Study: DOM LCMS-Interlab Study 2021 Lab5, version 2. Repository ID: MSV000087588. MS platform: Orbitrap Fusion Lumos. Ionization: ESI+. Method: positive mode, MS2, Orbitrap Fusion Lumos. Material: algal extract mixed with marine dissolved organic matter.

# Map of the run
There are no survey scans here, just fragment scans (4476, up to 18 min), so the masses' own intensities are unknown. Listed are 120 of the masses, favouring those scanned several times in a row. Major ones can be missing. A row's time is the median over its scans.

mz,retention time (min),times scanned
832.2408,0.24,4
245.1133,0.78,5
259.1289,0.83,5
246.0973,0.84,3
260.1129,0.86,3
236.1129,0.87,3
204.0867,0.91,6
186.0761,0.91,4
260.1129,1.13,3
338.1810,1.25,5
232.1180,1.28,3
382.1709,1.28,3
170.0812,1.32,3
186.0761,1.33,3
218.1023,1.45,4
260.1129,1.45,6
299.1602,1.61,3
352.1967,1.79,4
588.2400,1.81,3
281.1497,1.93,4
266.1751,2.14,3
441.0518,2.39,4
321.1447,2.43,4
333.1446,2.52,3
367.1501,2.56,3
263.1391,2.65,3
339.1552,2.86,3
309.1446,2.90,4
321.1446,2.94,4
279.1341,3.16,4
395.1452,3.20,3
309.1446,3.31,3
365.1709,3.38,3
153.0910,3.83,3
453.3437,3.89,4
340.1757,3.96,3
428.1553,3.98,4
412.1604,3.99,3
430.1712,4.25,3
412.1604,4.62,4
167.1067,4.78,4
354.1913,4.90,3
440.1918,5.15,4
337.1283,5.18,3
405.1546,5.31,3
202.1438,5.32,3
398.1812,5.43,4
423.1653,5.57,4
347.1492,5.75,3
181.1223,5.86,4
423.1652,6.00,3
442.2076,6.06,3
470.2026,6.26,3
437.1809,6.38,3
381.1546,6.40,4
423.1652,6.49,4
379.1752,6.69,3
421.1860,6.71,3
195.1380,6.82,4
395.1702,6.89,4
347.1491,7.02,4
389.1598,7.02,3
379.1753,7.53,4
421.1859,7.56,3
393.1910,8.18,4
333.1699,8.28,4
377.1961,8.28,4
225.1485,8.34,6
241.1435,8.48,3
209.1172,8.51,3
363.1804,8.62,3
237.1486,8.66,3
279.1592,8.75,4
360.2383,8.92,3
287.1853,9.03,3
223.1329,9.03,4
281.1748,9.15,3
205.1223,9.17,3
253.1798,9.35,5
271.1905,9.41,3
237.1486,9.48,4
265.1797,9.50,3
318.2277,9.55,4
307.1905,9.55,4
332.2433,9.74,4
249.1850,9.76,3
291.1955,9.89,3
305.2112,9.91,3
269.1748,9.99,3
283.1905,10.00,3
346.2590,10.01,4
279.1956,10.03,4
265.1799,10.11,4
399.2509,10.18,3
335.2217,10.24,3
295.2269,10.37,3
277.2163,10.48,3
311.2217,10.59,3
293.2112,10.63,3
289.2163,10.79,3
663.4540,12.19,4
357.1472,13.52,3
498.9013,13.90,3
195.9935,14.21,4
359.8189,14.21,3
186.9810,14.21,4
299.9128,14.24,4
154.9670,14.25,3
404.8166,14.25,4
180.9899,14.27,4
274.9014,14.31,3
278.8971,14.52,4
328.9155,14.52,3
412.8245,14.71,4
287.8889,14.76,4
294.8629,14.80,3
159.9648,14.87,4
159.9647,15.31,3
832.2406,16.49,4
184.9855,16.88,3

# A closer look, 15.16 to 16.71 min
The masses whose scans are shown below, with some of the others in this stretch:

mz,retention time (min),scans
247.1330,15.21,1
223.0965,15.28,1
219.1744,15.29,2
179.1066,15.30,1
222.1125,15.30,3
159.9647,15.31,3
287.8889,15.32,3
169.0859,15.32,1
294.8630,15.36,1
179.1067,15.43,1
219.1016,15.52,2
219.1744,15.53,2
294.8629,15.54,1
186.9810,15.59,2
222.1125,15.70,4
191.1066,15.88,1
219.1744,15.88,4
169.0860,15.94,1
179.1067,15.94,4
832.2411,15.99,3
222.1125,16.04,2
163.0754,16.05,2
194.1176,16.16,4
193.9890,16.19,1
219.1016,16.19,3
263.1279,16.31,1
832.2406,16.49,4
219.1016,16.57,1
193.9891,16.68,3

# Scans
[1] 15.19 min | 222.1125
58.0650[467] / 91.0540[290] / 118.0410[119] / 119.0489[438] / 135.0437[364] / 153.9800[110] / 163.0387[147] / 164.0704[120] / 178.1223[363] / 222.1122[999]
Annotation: The ion is C12H16NO3+. (p = 1.00).
Annotated peaks:
  m/z 222.1122 precursor
  m/z 178.1223 C11H16NO+ loss of CO2
  m/z 164.0704 C9H10NO2+ loss of C3H6O
  m/z 163.0387 C9H7O3+ loss of C3H9N
  m/z 135.0437 C8H7O2+ loss of C4H9NO
  m/z 119.0489 C8H7O+
  m/z 118.0410 C8H6O+•
  m/z 91.0540 C7H7+
  m/z 58.0650 C3H8N+

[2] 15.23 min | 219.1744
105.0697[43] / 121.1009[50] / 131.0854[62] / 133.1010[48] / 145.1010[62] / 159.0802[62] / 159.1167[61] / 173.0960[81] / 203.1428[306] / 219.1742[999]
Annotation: The ion is C15H23O+. (p = 1.00).
Annotated peaks:
  m/z 219.1742 precursor
  m/z 203.1428 C14H19O+ loss of CH4
  m/z 159.1167 C12H15+ loss of C3H8O
  m/z 145.1010 C11H13+ loss of C4H10O
  m/z 133.1010 C10H13+ loss of C5H10O
  m/z 131.0854 C10H11+ loss of C5H12O
  m/z 121.1009 C9H13+ loss of C6H10O
  m/z 105.0697 C8H9+

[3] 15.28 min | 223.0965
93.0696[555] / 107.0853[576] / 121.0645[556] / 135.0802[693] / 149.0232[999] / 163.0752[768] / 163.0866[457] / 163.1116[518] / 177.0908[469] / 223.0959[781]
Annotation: Likely formula C12H14O4 ([M+H]+, ion C12H15O4+). (p = 0.90).
Annotated peaks:
  m/z 223.0959 precursor
  m/z 177.0908 C11H13O2+ loss of CH2O2
  m/z 163.0752 C10H11O2+ loss of C2H4O2
  m/z 149.0232 C8H5O3+ loss of C4H10O
  m/z 135.0802 C9H11O+ loss of C3H4O3
  m/z 121.0645 C8H9O+
  m/z 107.0853 C8H11+
  m/z 93.0696 C7H9+

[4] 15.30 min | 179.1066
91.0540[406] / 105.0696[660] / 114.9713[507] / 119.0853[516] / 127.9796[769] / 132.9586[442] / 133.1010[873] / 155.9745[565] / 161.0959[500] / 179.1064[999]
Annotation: The ion is C11H15O2+. (p = 1.00).
Annotated peaks:
  m/z 179.1064 precursor
  m/z 161.0959 C11H13O+ loss of H2O
  m/z 133.1010 C10H13+ loss of CH2O2
  m/z 119.0853 C9H11+ loss of C2H4O2
  m/z 105.0696 C8H9+ loss of C3H6O2
  m/z 91.0540 C7H7+ loss of C4H8O2

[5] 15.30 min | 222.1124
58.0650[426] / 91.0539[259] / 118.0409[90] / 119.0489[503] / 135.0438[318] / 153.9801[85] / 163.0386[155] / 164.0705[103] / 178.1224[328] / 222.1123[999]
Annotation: The ion is C12H16NO3+. (p = 1.00).
Annotated peaks:
  m/z 222.1123 precursor
  m/z 178.1224 C11H16NO+ loss of CO2
  m/z 164.0705 C9H10NO2+ loss of C3H6O
  m/z 163.0386 C9H7O3+ loss of C3H9N
  m/z 135.0438 C8H7O2+ loss of C4H9NO
  m/z 119.0489 C8H7O+
  m/z 118.0409 C8H6O+•
  m/z 91.0539 C7H7+
  m/z 58.0650 C3H8N+

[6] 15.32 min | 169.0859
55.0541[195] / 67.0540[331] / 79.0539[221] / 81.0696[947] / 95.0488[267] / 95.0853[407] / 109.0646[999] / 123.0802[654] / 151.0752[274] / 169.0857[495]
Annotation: The ion is C9H13O3+. (p = 1.00).
Chance of each structure for C9H12O3 [M+H]+:
  3-methyl-2-(3-oxobutyl)-2H-furan-5-one, CC(=O)CCC1OC(=O)C=C1C (0.09)
  Epoxyoxophorone, CC1(C)CC(=O)C2OC2(C)C1=O (0.04)
  2-(3-oxobutyl)cyclopentane-1,3-dione, CC(=O)CCC1C(=O)CCC1=O (0.03)
  CC(=O)CCC1=C(C)COC1=O (in silico) (0.03)
  not listed (0.81)
Annotated peaks:
  m/z 169.0857 precursor
  m/z 151.0752 C9H11O2+ loss of H2O
  m/z 123.0802 C8H11O+ loss of CH2O2
  m/z 109.0646 C7H9O+ loss of C2H4O2
  m/z 95.0853 C7H11+ loss of C2H2O3
  m/z 95.0488 C6H7O+ loss of C3H6O2
  m/z 81.0696 C6H9+ loss of C3H4O3
  m/z 79.0539 C6H7+ loss of C3H6O3
  m/z 67.0540 C5H7+
  m/z 55.0541 C4H7+

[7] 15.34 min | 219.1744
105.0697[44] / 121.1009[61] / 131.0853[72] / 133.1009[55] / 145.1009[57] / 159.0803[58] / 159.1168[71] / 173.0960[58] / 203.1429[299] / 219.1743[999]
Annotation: The ion is C15H23O+. (p = 1.00).
Annotated peaks:
  m/z 219.1743 precursor
  m/z 203.1429 C14H19O+ loss of CH4
  m/z 159.1168 C12H15+ loss of C3H8O
  m/z 145.1009 C11H13+ loss of C4H10O
  m/z 133.1009 C10H13+ loss of C5H10O
  m/z 131.0853 C10H11+ loss of C5H12O
  m/z 121.1009 C9H13+ loss of C6H10O
  m/z 105.0697 C8H9+

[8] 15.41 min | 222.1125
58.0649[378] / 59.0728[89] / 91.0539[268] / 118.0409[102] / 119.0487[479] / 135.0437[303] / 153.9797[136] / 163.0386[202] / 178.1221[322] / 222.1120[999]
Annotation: The ion is C12H16NO3+. (p = 1.00).
Annotated peaks:
  m/z 222.1120 precursor
  m/z 178.1221 C11H16NO+ loss of CO2
  m/z 163.0386 C9H7O3+ loss of C3H9N
  m/z 135.0437 C8H7O2+ loss of C4H9NO
  m/z 119.0487 C8H7O+
  m/z 118.0409 C8H6O+•
  m/z 91.0539 C7H7+
  m/z 58.0649 C3H8N+

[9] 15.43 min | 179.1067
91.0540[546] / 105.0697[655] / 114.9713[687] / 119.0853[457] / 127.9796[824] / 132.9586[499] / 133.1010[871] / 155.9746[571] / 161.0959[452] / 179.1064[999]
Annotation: The ion is C11H15O2+. (p = 1.00).
Annotated peaks:
  m/z 179.1064 precursor
  m/z 161.0959 C11H13O+ loss of H2O
  m/z 133.1010 C10H13+ loss of CH2O2
  m/z 119.0853 C9H11+ loss of C2H4O2
  m/z 105.0697 C8H9+ loss of C3H6O2
  m/z 91.0540 C7H7+ loss of C4H8O2

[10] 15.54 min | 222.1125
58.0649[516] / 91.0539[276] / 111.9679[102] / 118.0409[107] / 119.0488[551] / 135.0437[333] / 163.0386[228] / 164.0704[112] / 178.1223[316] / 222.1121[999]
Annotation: The ion is C12H16NO3+. (p = 1.00).
Annotated peaks:
  m/z 222.1121 precursor
  m/z 178.1223 C11H16NO+ loss of CO2
  m/z 164.0704 C9H10NO2+ loss of C3H6O
  m/z 163.0386 C9H7O3+ loss of C3H9N
  m/z 135.0437 C8H7O2+ loss of C4H9NO
  m/z 119.0488 C8H7O+
  m/z 118.0409 C8H6O+•
  m/z 91.0539 C7H7+
  m/z 58.0649 C3H8N+

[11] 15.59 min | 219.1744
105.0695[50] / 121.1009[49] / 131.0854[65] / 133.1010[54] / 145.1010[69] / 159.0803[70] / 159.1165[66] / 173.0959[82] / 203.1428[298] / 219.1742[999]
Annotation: The ion is C15H23O+. (p = 1.00).
Annotated peaks:
  m/z 219.1742 precursor
  m/z 203.1428 C14H19O+ loss of CH4
  m/z 159.1165 C12H15+ loss of C3H8O
  m/z 145.1010 C11H13+ loss of C4H10O
  m/z 133.1010 C10H13+ loss of C5H10O
  m/z 131.0854 C10H11+ loss of C5H12O
  m/z 121.1009 C9H13+ loss of C6H10O
  m/z 105.0695 C8H9+

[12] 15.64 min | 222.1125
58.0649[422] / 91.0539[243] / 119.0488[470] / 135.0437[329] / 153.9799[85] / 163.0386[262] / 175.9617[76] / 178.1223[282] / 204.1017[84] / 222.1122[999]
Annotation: The ion is C12H16NO3+. (p = 1.00).
Annotated peaks:
  m/z 222.1122 precursor
  m/z 204.1017 C12H14NO2+ loss of H2O
  m/z 178.1223 C11H16NO+ loss of CO2
  m/z 163.0386 C9H7O3+ loss of C3H9N
  m/z 135.0437 C8H7O2+ loss of C4H9NO
  m/z 119.0488 C8H7O+
  m/z 91.0539 C7H7+
  m/z 58.0649 C3H8N+

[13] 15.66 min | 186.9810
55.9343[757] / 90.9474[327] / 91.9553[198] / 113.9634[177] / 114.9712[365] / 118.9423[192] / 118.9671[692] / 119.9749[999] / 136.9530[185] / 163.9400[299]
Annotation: Reads as inorganic or metal-containing ion. (p = 0.80)

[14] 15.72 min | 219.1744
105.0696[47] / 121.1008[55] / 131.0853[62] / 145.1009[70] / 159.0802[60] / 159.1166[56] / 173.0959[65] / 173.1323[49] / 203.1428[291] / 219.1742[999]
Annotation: The ion is C15H23O+. (p = 1.00).
Annotated peaks:
  m/z 219.1742 precursor
  m/z 203.1428 C14H19O+ loss of CH4
  m/z 173.1323 C13H17+ loss of C2H6O
  m/z 159.1166 C12H15+ loss of C3H8O
  m/z 145.1009 C11H13+ loss of C4H10O
  m/z 131.0853 C10H11+ loss of C5H12O
  m/z 121.1008 C9H13+ loss of C6H10O
  m/z 105.0696 C8H9+

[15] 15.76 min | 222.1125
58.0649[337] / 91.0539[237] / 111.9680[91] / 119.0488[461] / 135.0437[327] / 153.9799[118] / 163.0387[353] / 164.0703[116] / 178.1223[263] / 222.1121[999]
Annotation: The ion is C12H16NO3+. (p = 1.00).
Annotated peaks:
  m/z 222.1121 precursor
  m/z 178.1223 C11H16NO+ loss of CO2
  m/z 164.0703 C9H10NO2+ loss of C3H6O
  m/z 163.0387 C9H7O3+ loss of C3H9N
  m/z 135.0437 C8H7O2+ loss of C4H9NO
  m/z 119.0488 C8H7O+
  m/z 91.0539 C7H7+
  m/z 58.0649 C3H8N+

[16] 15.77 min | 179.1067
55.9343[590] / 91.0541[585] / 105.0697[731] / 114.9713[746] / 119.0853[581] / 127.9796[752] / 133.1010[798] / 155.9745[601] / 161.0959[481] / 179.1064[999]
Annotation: The ion is C11H15O2+. (p = 1.00).
Annotated peaks:
  m/z 179.1064 precursor
  m/z 161.0959 C11H13O+ loss of H2O
  m/z 133.1010 C10H13+ loss of CH2O2
  m/z 119.0853 C9H11+ loss of C2H4O2
  m/z 105.0697 C8H9+ loss of C3H6O2
  m/z 91.0541 C7H7+ loss of C4H8O2

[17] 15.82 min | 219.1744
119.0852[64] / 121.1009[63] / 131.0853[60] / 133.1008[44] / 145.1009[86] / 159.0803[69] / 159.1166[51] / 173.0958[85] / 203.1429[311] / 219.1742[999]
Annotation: The ion is C15H23O+. (p = 1.00).
Annotated peaks:
  m/z 219.1742 precursor
  m/z 203.1429 C14H19O+ loss of CH4
  m/z 159.1166 C12H15+ loss of C3H8O
  m/z 145.1009 C11H13+ loss of C4H10O
  m/z 133.1008 C10H13+ loss of C5H10O
  m/z 131.0853 C10H11+ loss of C5H12O
  m/z 121.1009 C9H13+ loss of C6H10O
  m/z 119.0852 C9H11+

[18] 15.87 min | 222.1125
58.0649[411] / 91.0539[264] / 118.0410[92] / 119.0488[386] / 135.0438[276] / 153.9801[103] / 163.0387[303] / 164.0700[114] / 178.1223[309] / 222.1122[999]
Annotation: The ion is C12H16NO3+. (p = 1.00).
Annotated peaks:
  m/z 222.1122 precursor
  m/z 178.1223 C11H16NO+ loss of CO2
  m/z 164.0700 C9H10NO2+ loss of C3H6O
  m/z 163.0387 C9H7O3+ loss of C3H9N
  m/z 135.0438 C8H7O2+ loss of C4H9NO
  m/z 119.0488 C8H7O+
  m/z 118.0410 C8H6O+•
  m/z 91.0539 C7H7+
  m/z 58.0649 C3H8N+

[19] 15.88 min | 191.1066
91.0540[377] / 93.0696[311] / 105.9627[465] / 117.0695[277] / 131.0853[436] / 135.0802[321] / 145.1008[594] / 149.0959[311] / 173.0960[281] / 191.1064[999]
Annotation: The ion is C12H15O2+. (p = 1.00).
Annotated peaks:
  m/z 191.1064 precursor
  m/z 173.0960 C12H13O+ loss of H2O
  m/z 149.0959 C10H13O+ loss of C2H2O
  m/z 145.1008 C11H13+ loss of CH2O2
  m/z 135.0802 C9H11O+ loss of C3H4O
  m/z 131.0853 C10H11+ loss of C2H4O2
  m/z 117.0695 C9H9+ loss of C3H6O2
  m/z 93.0696 C7H9+ loss of C5H6O2
  m/z 91.0540 C7H7+

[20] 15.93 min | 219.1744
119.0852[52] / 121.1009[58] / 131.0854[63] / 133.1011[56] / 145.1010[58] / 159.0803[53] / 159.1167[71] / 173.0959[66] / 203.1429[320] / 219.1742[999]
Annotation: The ion is C15H23O+. (p = 1.00).
Annotated peaks:
  m/z 219.1742 precursor
  m/z 203.1429 C14H19O+ loss of CH4
  m/z 159.1167 C12H15+ loss of C3H8O
  m/z 145.1010 C11H13+ loss of C4H10O
  m/z 133.1011 C10H13+ loss of C5H10O
  m/z 131.0854 C10H11+ loss of C5H12O
  m/z 121.1009 C9H13+ loss of C6H10O
  m/z 119.0852 C9H11+

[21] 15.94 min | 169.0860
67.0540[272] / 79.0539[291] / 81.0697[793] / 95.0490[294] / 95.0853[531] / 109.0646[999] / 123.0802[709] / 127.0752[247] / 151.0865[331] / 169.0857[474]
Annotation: Likely formula C9H12O3 ([M+H]+, ion C9H13O3+). A better scan would help confirm this. (p = 0.78).
Annotated peaks:
  m/z 169.0857 precursor
  m/z 127.0752 C7H11O2+ loss of C2H2O
  m/z 123.0802 C8H11O+ loss of CH2O2
  m/z 109.0646 C7H9O+ loss of C2H4O2
  m/z 95.0853 C7H11+ loss of C2H2O3
  m/z 95.0490 C6H7O+ loss of C3H6O2
  m/z 81.0697 C6H9+ loss of C3H4O3
  m/z 79.0539 C6H7+ loss of C3H6O3
  m/z 67.0540 C5H7+

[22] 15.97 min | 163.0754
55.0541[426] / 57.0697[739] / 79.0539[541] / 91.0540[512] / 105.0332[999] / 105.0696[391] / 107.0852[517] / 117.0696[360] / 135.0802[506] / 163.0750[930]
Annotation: The ion is C10H11O2+. (p = 1.00).
Annotated peaks:
  m/z 163.0750 precursor
  m/z 135.0802 C9H11O+ loss of CO
  m/z 117.0696 C9H9+ loss of CH2O2
  m/z 107.0852 C8H11+ loss of C2O2
  m/z 105.0696 C8H9+ loss of C2H2O2
  m/z 105.0332 C7H5O+ loss of C3H6O
  m/z 91.0540 C7H7+ loss of C3H4O2
  m/z 79.0539 C6H7+ loss of C4H4O2
  m/z 55.0541 C4H7+

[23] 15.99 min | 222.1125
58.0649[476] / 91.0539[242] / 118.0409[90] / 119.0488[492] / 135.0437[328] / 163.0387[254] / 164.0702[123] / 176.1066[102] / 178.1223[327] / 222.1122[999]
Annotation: The ion is C12H16NO3+. (p = 1.00).
Annotated peaks:
  m/z 222.1122 precursor
  m/z 178.1223 C11H16NO+ loss of CO2
  m/z 176.1066 C11H14NO+ loss of CH2O2
  m/z 164.0702 C9H10NO2+ loss of C3H6O
  m/z 163.0387 C9H7O3+ loss of C3H9N
  m/z 135.0437 C8H7O2+ loss of C4H9NO
  m/z 119.0488 C8H7O+
  m/z 118.0409 C8H6O+•
  m/z 91.0539 C7H7+
  m/z 58.0649 C3H8N+

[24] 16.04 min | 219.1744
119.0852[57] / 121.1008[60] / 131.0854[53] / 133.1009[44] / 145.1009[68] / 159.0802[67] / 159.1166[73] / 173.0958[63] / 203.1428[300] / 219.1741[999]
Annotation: The ion is C15H23O+. (p = 1.00).
Annotated peaks:
  m/z 219.1741 precursor
  m/z 203.1428 C14H19O+ loss of CH4
  m/z 159.1166 C12H15+ loss of C3H8O
  m/z 145.1009 C11H13+ loss of C4H10O
  m/z 133.1009 C10H13+ loss of C5H10O
  m/z 131.0854 C10H11+ loss of C5H12O
  m/z 121.1008 C9H13+ loss of C6H10O
  m/z 119.0852 C9H11+

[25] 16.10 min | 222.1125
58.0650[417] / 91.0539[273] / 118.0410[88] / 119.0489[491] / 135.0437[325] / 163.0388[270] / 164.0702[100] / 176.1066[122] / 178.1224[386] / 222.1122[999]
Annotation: The ion is C12H16NO3+. (p = 1.00).
Annotated peaks:
  m/z 222.1122 precursor
  m/z 178.1224 C11H16NO+ loss of CO2
  m/z 176.1066 C11H14NO+ loss of CH2O2
  m/z 164.0702 C9H10NO2+ loss of C3H6O
  m/z 163.0388 C9H7O3+ loss of C3H9N
  m/z 135.0437 C8H7O2+ loss of C4H9NO
  m/z 119.0489 C8H7O+
  m/z 118.0410 C8H6O+•
  m/z 91.0539 C7H7+
  m/z 58.0650 C3H8N+

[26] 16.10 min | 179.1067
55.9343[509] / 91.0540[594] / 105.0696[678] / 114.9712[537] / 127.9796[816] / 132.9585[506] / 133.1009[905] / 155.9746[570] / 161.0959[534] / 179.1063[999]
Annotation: The ion is C11H15O2+. (p = 1.00).
Annotated peaks:
  m/z 179.1063 precursor
  m/z 161.0959 C11H13O+ loss of H2O
  m/z 133.1009 C10H13+ loss of CH2O2
  m/z 105.0696 C8H9+ loss of C3H6O2
  m/z 91.0540 C7H7+ loss of C4H8O2

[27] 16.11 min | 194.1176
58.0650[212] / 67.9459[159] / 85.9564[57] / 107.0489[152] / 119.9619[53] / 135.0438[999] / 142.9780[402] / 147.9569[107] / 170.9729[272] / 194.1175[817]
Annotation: The ion is C11H16NO2+. (p = 0.99).
Chance of each structure:
  4-[2-(methylamino)propyl]benzoic acid, CNC(C)Cc1ccc(C(=O)O)cc1 as [M+H]+ (0.06)
  3,4-Methylenedioxy-N-methylamphetamine (MDMA), CNC(C)Cc1ccc2c(c1)OCO2 as [M+H]+ (0.06)
  (4-carboxyphenyl)methyl-trimethylazanium, C[N+](C)(C)Cc1ccc(C(=O)O)cc1 as [M]+ (0.05)
  not listed (0.83)
Annotated peaks:
  m/z 194.1175 precursor
  m/z 135.0438 C8H7O2+ loss of C3H9N
  m/z 107.0489 C7H7O+ loss of C4H9NO
  m/z 58.0650 C3H8N+

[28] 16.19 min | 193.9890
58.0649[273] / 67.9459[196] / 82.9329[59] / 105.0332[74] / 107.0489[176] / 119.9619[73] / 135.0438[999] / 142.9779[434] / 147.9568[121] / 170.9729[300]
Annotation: No confident match or formula.

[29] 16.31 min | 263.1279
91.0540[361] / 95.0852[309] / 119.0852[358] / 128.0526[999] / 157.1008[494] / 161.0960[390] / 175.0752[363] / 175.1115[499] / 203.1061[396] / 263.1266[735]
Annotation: The ion is C15H19O4+. (p = 1.00).
Annotated peaks:
  m/z 263.1266 precursor
  m/z 203.1061 C13H15O2+ loss of C2H4O2
  m/z 175.1115 C12H15O+ loss of C3H4O3
  m/z 175.0752 C11H11O2+ loss of C4H8O2
  m/z 161.0960 C11H13O+
  m/z 157.1008 C12H13+
  m/z 119.0852 C9H11+
  m/z 95.0852 C7H11+
  m/z 91.0540 C7H7+

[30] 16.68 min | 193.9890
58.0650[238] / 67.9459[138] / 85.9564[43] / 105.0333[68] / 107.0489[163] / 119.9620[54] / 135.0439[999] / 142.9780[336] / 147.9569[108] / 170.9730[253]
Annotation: Unknown.

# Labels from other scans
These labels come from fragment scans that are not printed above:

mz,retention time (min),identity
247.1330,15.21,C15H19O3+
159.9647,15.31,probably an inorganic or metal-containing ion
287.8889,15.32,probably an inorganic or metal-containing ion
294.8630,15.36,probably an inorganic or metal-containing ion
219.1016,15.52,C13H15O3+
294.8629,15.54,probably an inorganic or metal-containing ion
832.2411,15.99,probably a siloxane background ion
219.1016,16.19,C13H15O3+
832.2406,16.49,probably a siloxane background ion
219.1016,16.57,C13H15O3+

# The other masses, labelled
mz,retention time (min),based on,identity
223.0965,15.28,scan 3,probably C12H14O4 [M+H]+
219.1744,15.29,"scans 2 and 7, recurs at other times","C15H23O+ (perhaps background, or a peak's tail)"
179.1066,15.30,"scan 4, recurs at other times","C11H15O2+ (perhaps background, or a peak's tail)"
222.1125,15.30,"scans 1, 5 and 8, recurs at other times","C12H16NO3+ (perhaps background, or a peak's tail)"
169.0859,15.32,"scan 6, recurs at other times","C9H13O3+ (perhaps background, or a peak's tail)"
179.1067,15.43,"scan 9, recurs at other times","C11H15O2+ (perhaps background, or a peak's tail)"
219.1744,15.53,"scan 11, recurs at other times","C15H23O+ (perhaps background, or a peak's tail)"
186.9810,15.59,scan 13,probably an inorganic or metal-containing ion
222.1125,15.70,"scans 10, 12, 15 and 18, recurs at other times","C12H16NO3+ (perhaps background, or a peak's tail)"
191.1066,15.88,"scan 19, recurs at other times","C12H15O2+ (perhaps background, or a peak's tail)"
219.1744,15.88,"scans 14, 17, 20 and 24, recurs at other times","C15H23O+ (perhaps background, or a peak's tail)"
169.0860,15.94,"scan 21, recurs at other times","probably C9H12O3 [M+H]+ (perhaps background, or a peak's tail)"
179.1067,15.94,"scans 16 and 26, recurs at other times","C11H15O2+ (perhaps background, or a peak's tail)"
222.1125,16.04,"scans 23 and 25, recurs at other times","C12H16NO3+ (perhaps background, or a peak's tail)"
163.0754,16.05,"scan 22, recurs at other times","C10H11O2+ (perhaps background, or a peak's tail)"
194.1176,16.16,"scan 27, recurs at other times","C11H16NO2+ (perhaps background, or a peak's tail)"
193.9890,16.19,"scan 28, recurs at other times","unlabelled (perhaps background, or a peak's tail)"
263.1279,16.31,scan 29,C15H19O4+
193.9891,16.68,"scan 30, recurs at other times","unlabelled (perhaps background, or a peak's tail)"